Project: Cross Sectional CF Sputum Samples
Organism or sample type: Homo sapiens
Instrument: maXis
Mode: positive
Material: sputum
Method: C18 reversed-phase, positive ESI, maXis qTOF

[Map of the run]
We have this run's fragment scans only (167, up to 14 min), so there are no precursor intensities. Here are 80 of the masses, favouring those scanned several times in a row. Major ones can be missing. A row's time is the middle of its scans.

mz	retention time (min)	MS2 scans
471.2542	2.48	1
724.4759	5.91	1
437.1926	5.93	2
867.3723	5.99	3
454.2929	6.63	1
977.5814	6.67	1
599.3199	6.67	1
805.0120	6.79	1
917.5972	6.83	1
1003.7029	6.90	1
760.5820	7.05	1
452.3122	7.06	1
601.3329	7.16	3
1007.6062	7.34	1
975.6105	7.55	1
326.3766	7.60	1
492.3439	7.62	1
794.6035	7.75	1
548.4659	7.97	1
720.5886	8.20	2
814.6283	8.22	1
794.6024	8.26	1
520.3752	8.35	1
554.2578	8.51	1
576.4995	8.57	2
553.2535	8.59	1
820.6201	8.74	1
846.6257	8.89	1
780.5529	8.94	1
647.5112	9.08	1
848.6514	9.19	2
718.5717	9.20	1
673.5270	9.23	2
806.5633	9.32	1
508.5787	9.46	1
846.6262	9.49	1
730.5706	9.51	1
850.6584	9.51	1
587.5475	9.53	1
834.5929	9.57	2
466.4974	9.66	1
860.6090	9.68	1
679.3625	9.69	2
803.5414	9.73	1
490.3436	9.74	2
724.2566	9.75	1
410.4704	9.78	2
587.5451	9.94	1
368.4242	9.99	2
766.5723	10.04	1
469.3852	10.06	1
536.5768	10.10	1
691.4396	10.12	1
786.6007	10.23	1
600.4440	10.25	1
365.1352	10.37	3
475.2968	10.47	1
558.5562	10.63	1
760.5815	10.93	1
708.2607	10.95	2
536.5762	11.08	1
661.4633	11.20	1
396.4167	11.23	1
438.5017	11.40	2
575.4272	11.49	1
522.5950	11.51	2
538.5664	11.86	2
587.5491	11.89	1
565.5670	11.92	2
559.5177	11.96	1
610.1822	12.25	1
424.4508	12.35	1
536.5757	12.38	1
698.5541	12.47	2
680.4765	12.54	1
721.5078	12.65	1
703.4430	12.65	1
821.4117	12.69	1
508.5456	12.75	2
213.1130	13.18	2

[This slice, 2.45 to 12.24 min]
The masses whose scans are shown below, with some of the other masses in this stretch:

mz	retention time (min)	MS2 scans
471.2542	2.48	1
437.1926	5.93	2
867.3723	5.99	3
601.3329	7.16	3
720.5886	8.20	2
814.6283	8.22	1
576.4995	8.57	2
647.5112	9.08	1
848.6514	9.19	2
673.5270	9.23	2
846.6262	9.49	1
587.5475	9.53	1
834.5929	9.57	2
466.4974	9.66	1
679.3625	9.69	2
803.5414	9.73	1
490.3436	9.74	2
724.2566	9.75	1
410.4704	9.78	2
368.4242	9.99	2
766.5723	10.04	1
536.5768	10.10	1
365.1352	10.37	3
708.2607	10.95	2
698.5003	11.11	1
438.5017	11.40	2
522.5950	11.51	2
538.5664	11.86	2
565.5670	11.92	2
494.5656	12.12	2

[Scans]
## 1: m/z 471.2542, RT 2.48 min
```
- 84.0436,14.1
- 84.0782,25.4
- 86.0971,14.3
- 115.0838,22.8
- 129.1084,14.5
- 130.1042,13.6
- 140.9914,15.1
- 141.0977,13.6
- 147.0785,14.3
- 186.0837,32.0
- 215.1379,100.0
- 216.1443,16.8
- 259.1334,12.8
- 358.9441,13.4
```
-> Low-mass fragments fit 86.0971 C5H12N+.

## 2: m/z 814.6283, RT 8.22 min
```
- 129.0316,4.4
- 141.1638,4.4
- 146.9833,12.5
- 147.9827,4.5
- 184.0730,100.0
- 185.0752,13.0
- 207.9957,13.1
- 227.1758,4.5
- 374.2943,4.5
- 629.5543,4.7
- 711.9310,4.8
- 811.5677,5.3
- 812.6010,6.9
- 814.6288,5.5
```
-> Ion C46H89NO8P+, likely [M+H]+ of C46H88NO8P; structure open. Likely class: Glycerophospholipids.
Assigned peaks: 814.6288 = C46H89NO8P+ (precursor); 184.0730 = C5H15NO4P+; 146.9833 = C4H4O4P+; 141.1638 = C10H21+; 129.0316 = C2H10O4P+

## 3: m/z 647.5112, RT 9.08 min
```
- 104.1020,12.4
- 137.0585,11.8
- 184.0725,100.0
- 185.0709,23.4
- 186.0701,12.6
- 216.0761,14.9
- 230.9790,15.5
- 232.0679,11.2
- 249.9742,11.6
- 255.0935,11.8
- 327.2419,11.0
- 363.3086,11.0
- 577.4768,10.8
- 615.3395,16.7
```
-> Level 3: SM 30:1;O2 | C35H71N2O6P | [M+H]+.
Assigned peaks: 185.0709 = C11H9N2O+; 184.0725 = C5H15NO4P+; 137.0585 = C8H9O2+

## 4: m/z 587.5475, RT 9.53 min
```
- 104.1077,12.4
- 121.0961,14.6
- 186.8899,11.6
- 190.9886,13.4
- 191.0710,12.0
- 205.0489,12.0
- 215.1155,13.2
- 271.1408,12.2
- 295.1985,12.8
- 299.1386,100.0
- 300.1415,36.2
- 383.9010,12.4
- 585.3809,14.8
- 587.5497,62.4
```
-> Low-mass fragments fit 121.0961 C4H13N2O2+, 104.1077 C5H14NO+.

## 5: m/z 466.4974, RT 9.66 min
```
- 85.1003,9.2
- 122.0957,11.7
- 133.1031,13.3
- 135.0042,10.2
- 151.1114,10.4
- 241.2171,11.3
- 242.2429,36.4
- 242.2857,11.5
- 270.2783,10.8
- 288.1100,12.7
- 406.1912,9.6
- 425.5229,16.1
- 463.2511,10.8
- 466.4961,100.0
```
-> Ion formula probably C31H64NO+. A better scan would help confirm this.

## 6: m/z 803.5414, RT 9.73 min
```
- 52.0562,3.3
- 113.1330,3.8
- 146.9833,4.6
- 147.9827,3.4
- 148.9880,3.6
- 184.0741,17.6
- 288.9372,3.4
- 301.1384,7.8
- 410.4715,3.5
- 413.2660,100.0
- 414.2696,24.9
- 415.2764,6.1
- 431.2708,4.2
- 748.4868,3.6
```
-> The ion is C48H76NaO8+.

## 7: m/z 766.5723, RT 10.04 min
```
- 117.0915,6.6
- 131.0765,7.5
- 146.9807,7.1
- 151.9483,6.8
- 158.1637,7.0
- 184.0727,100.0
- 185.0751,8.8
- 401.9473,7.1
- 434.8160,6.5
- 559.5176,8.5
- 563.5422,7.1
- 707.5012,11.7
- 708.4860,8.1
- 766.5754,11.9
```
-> The ion is C44H81NO7P+. Likely class: Glycerophospholipids.
Assigned peaks: 766.5754 = C44H81NO7P+ (precursor); 707.5012 = C41H72O7P+ loss of C3H9N; 184.0727 = C5H15NO4P+; 117.0915 = C6H13O2+

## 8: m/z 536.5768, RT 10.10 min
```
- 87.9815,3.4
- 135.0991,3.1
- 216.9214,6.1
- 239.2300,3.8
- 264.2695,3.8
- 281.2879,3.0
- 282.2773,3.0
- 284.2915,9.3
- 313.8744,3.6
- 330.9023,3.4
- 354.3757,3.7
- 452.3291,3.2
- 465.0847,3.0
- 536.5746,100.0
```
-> Ion formula probably C36H74NO+. A better scan would help confirm this.

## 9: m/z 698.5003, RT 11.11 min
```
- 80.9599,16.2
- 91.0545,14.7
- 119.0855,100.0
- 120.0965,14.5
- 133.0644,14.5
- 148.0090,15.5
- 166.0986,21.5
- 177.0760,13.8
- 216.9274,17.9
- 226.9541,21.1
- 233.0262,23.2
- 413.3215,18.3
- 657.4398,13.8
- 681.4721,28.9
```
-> Precursor loses NH3 to 681.4721. Low-mass fragments fit 119.0855 C9H11+, 91.0545 C7H7+.

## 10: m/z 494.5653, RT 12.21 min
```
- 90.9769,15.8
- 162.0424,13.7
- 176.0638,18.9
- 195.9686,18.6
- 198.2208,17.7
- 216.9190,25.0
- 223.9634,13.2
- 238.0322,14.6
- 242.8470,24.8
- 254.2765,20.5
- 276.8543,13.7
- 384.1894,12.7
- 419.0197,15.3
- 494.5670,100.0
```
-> Ion formula probably C34H72N+. Much of the strong signal is not assigned to this ion.

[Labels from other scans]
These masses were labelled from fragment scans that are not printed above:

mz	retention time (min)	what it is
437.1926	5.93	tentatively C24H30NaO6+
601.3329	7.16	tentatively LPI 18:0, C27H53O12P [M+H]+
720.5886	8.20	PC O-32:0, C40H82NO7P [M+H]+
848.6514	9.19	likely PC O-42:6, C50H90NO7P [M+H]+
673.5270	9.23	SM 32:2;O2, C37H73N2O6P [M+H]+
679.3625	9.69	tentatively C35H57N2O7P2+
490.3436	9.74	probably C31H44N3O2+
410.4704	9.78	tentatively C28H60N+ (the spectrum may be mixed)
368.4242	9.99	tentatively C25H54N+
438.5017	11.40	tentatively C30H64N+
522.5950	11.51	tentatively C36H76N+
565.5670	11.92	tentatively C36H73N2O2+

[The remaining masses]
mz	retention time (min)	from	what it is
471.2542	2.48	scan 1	unassigned
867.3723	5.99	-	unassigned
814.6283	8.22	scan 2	probably C46H88NO8P [M+H]+
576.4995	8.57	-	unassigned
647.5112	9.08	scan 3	SM 30:1;O2, C35H71N2O6P [M+H]+
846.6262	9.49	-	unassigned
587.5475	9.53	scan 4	unassigned
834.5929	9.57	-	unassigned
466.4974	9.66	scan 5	tentatively C31H64NO+
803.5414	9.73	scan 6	C48H76NaO8+
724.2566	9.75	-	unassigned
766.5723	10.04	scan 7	C44H81NO7P+
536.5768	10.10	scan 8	tentatively C36H74NO+
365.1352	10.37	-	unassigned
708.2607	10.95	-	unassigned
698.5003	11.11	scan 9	unassigned
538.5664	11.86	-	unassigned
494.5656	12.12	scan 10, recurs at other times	tentatively C34H72N+ (the spectrum may be mixed) (perhaps background, or a peak's tail)